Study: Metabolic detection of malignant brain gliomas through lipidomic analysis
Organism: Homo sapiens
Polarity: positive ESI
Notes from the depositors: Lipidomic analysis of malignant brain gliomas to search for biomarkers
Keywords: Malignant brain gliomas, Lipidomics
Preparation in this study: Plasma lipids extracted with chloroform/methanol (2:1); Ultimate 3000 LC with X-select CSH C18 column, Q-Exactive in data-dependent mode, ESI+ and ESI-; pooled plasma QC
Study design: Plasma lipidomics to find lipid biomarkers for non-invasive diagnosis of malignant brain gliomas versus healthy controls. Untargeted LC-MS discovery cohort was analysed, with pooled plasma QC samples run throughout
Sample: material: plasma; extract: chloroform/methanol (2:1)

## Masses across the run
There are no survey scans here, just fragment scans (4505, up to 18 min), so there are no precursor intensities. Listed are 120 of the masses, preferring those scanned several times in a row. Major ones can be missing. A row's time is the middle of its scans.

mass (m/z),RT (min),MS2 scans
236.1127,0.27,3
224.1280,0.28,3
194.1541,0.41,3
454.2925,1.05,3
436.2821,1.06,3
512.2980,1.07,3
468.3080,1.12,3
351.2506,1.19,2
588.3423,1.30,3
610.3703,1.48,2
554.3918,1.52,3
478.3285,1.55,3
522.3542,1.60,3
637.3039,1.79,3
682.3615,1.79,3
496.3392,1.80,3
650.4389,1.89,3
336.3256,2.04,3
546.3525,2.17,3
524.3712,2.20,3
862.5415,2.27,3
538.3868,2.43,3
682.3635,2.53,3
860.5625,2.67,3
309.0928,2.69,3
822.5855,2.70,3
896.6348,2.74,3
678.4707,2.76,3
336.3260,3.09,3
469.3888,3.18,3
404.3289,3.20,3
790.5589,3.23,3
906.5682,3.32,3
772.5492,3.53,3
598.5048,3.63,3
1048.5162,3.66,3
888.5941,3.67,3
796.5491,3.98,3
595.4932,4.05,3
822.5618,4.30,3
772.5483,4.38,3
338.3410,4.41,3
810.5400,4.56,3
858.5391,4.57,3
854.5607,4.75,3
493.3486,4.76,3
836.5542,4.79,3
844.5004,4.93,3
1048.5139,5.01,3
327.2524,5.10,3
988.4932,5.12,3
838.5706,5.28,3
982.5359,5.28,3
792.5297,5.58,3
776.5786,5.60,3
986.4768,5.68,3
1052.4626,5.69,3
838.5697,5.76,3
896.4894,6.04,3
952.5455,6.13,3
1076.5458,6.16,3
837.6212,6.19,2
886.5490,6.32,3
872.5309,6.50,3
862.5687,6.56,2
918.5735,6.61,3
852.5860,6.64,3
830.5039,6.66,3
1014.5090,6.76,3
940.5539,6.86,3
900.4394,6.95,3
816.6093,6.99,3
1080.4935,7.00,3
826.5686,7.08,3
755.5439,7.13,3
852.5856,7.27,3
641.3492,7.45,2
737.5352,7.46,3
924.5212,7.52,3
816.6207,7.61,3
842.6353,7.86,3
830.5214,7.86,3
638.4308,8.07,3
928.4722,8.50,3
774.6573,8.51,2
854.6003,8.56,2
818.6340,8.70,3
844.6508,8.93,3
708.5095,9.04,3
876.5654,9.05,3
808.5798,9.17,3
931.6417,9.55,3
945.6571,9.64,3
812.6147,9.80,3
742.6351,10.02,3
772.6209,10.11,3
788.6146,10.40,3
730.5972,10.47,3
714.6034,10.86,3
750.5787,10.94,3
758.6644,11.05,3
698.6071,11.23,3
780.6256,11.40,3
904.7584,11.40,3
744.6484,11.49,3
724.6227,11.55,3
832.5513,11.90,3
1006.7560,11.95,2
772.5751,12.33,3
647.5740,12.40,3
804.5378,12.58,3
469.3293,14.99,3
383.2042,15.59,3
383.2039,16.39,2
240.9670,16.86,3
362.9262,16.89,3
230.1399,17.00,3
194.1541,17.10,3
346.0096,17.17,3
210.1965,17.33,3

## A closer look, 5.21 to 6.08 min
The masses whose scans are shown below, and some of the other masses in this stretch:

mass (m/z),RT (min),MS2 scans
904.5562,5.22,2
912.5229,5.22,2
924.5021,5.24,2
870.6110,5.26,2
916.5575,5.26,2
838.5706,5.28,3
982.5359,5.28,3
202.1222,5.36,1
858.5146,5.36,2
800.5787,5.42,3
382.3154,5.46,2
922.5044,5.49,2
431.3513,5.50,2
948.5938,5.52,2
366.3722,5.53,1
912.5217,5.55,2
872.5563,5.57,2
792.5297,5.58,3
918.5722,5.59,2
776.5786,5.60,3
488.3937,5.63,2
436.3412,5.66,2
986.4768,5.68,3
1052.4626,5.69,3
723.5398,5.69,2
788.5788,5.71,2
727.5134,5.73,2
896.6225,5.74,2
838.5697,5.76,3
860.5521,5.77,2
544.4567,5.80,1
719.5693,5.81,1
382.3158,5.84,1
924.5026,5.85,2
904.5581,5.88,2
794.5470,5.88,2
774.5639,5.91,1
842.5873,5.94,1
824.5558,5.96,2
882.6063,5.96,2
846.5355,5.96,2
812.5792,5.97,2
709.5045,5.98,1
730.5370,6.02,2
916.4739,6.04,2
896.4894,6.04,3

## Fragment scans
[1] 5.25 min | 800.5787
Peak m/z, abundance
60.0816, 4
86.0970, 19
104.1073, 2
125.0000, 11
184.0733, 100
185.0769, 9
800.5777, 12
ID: Assigned product ions: 125.0000 C2H6O4P+, 86.0970 C5H12N+, 60.0816 C3H10N+. Best ion formula, uncertain: C44H83NO9P+. (p = 0.88) Likely class: Glycerophospholipids.

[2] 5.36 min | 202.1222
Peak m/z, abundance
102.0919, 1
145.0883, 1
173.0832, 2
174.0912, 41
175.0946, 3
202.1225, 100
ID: Mass differences fit C2H4 to 174.0912. Tentatively 6-ethoxy-2,4-dimethylquinoline, CCOc1ccc2nc(C)cc(C)c2c1 (C13H15NO, [M+H]+). (p = 0.67). Likely class: Quinolines and derivatives.
Chance of each structure for C13H15NO [M+H]+: 6-ethoxy-2,4-dimethylquinoline, CCOc1ccc2nc(C)cc(C)c2c1 (67%) | not listed (33%)

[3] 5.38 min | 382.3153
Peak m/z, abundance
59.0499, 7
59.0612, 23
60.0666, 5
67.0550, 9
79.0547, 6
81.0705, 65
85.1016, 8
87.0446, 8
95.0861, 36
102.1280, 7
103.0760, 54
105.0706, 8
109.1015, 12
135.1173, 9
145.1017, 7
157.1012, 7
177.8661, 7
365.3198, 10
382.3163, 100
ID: Low-mass fragments fit 109.1015 C8H13+, 103.0760 C5H11O2+, 95.0861 C7H11+, 81.0705 C6H9+, 59.0612 C2H7N2+. Formula: undetermined. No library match.

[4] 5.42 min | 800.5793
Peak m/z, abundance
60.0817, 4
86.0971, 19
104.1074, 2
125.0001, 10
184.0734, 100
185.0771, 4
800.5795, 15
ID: Peaks explained: 125.0001 C2H6O4P+, 86.0971 C5H12N+. Best ion formula, uncertain: C44H83NO9P+. (p = 0.88) Likely class: Glycerophospholipids.

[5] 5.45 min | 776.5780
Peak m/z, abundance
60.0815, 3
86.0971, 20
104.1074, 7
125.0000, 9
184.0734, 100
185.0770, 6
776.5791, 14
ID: Fragments: 125.0000 C2H6O4P+, 104.1074 C5H14NO+, 86.0971 C5H12N+. Ion C42H83NO9P+, likely [M+H]+ of C42H82NO9P; structure open. (p = 0.85) Likely class: Glycerophospholipids.

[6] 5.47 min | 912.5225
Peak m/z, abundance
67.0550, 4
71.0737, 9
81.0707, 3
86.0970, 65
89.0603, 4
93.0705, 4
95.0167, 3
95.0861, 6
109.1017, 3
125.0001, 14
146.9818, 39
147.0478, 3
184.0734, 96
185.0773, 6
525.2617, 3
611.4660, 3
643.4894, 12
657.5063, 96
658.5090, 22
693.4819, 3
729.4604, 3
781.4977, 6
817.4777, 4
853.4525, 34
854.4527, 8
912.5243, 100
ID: Mass differences fit C3H9N to 853.4525. Low-mass fragments fit 95.0861 C7H11+, 86.0970 C5H12N+. Formula: undetermined. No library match.

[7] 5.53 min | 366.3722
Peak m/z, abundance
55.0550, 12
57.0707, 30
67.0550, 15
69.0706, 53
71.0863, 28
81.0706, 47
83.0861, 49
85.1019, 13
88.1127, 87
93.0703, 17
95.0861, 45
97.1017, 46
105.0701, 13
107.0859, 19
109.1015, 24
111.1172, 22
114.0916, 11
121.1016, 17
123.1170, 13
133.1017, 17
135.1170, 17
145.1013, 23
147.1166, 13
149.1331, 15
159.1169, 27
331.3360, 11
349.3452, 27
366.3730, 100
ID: Mass differences fit H2O + NH3 to 331.3360. Assigned product ions: 97.1017 C7H13+, 95.0861 C7H11+, 88.1127 C5H14N+, 83.0861 C6H11+, 81.0706 C6H9+, 69.0706 C5H9+. Tentatively the lipid FA 24:1 amide (C24H47NO, [M+H]+). (p = 0.57)

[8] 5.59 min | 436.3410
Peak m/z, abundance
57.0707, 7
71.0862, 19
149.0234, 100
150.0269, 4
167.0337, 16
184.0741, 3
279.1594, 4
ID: Fragment formulas: 279.1594 C16H23O4+, 167.0337 C8H7O4+, 149.0234 C8H5O3+, 71.0862 C5H11+, 57.0707 C4H9+. Ion C26H46NO4+, likely [M+NH4]+ of C26H42O4; structure open. (p = 0.93). Likely class: Benzene and substituted derivatives.
Chance of each structure for C26H42O4 [M+NH4]+: Dinonyl phthalate, CCCCCCCCCOC(=O)c1ccccc1C(=O)OCCCCCCCCC (11%) | Octyl decyl phthalate, CCCCCCCCCCOC(=O)c1ccccc1C(=O)OCCCCCCCC (5%) | 1-O-heptyl 2-O-undecyl benzene-1,2-dicarboxylate, CCCCCCCCCCCOC(=O)c1ccccc1C(=O)OCCCCCCC (4%) | bis(2-ethylheptyl) benzene-1,2-dicarboxylate, CCCCCC(CC)COC(=O)c1ccccc1C(=O)OCC(CC)CCCCC (3%) | not listed (77%)

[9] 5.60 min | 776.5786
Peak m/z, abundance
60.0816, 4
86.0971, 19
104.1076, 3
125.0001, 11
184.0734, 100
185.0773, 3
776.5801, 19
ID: Ion C42H83NO9P+, likely [M+H]+ of C42H82NO9P; structure open. (p = 0.85) Likely class: Glycerophospholipids.

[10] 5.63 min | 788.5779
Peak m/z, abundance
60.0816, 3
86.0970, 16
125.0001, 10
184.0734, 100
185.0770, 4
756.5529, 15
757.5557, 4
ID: Mass differences fit CH4O to 756.5529. Fragments: 756.5529 C42H79NO8P+, 125.0001 C2H6O4P+, 86.0970 C5H12N+. Best ion formula, uncertain: C43H83NO9P+.

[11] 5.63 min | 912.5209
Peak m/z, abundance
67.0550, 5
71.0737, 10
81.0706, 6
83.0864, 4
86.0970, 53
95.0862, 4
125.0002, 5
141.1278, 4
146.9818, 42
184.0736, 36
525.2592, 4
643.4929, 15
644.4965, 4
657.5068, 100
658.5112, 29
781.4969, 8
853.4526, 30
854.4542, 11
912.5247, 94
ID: Mass differences fit C3H9N to 853.4526. Low-mass fragments fit 86.0970 C5H12N+, 81.0706 C6H9+. Formula: undetermined. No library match.

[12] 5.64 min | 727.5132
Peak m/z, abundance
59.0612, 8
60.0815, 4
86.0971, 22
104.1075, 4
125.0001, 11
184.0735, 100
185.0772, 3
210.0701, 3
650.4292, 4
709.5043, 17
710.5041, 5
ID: Mass differences fit H2O to 709.5043. Low-mass fragments fit 86.0971 C5H12N+, 59.0612 C2H7N2+. Formula: undetermined. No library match.

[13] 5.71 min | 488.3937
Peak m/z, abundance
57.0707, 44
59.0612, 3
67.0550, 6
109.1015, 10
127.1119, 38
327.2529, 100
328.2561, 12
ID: Best ion formula, uncertain: C27H54NO6+.

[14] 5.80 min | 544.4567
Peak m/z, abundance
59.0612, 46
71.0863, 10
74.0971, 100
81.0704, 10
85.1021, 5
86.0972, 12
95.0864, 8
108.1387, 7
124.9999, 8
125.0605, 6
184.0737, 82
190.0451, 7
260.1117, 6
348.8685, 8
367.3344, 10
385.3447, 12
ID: Low-mass fragments fit 86.0972 C5H12N+, 81.0704 C6H9+, 74.0971 C4H12N+, 71.0863 C5H11+, 59.0612 C2H7N2+. Formula: undetermined. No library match.

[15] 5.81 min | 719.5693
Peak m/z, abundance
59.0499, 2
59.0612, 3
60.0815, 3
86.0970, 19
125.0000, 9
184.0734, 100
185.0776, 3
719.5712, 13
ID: Peaks explained: 125.0000 C2H6O4P+, 86.0970 C5H12N+. Ion C39H80N2O7P+, likely [M+H]+ of C39H79N2O7P; structure open. (p = 0.87)

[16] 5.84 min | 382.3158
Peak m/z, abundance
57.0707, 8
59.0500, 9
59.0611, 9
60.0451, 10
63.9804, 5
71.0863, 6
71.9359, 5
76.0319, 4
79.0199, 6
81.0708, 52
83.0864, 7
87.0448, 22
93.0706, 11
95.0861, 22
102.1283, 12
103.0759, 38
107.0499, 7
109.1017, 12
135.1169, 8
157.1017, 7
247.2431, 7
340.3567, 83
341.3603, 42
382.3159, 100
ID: Low-mass fragments fit 109.1017 C8H13+, 103.0759 C5H11O2+, 95.0861 C7H11+, 87.0448 C4H7O2+, 81.0708 C6H9+. Formula: undetermined. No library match.

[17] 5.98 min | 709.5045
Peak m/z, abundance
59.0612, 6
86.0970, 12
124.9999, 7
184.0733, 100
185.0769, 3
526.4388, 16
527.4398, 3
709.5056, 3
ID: Low-mass fragments fit 86.0970 C5H12N+, 59.0612 C2H7N2+. Formula: undetermined. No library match.

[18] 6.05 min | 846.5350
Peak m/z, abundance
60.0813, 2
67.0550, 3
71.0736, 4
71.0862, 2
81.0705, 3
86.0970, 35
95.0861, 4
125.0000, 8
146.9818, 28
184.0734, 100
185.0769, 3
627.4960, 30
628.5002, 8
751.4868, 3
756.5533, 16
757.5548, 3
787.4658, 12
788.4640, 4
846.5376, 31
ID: Mass differences fit C3H9N to 787.4658. Low-mass fragments fit 86.0970 C5H12N+. Formula: undetermined. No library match.

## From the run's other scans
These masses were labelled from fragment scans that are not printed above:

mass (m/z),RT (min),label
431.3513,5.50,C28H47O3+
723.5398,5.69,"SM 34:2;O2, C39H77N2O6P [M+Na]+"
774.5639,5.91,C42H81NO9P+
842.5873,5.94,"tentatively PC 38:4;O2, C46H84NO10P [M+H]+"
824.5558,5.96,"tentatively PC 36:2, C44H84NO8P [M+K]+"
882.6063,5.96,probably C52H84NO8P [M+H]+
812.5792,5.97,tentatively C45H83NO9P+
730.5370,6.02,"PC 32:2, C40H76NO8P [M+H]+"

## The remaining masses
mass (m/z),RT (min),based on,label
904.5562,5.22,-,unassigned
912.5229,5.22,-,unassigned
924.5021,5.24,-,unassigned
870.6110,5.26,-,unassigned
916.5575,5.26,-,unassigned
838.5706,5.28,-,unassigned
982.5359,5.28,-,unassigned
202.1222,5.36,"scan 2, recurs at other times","tentatively 6-ethoxy-2,4-dimethylquinoline, C13H15NO [M+H]+ (perhaps background, or a peak's tail)"
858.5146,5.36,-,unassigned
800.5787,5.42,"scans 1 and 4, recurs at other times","tentatively C44H83NO9P+ (perhaps background, or a peak's tail)"
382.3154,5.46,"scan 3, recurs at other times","unassigned (perhaps background, or a peak's tail)"
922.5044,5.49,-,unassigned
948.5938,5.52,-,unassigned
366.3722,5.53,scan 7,"tentatively FA 24:1 amide, C24H47NO [M+H]+, usually a lab contaminant"
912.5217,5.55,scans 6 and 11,unassigned
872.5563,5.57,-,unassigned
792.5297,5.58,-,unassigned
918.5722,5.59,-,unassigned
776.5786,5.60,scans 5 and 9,probably C42H82NO9P [M+H]+
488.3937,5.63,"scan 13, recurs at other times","tentatively C27H54NO6+ (perhaps background, or a peak's tail)"
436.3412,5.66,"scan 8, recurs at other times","probably C26H42O4 [M+NH4]+ (perhaps background, or a peak's tail)"
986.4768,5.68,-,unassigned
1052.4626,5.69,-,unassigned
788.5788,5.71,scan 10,tentatively C43H83NO9P+
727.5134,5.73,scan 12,unassigned
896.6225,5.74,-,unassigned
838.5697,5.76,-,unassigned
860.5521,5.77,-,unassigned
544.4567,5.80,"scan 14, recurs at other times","unassigned (perhaps background, or a peak's tail)"
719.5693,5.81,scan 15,probably C39H79N2O7P [M+H]+
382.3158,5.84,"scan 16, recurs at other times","unassigned (perhaps background, or a peak's tail)"
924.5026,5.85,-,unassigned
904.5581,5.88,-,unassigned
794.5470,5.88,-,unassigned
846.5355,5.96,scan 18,unassigned
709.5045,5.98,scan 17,unassigned
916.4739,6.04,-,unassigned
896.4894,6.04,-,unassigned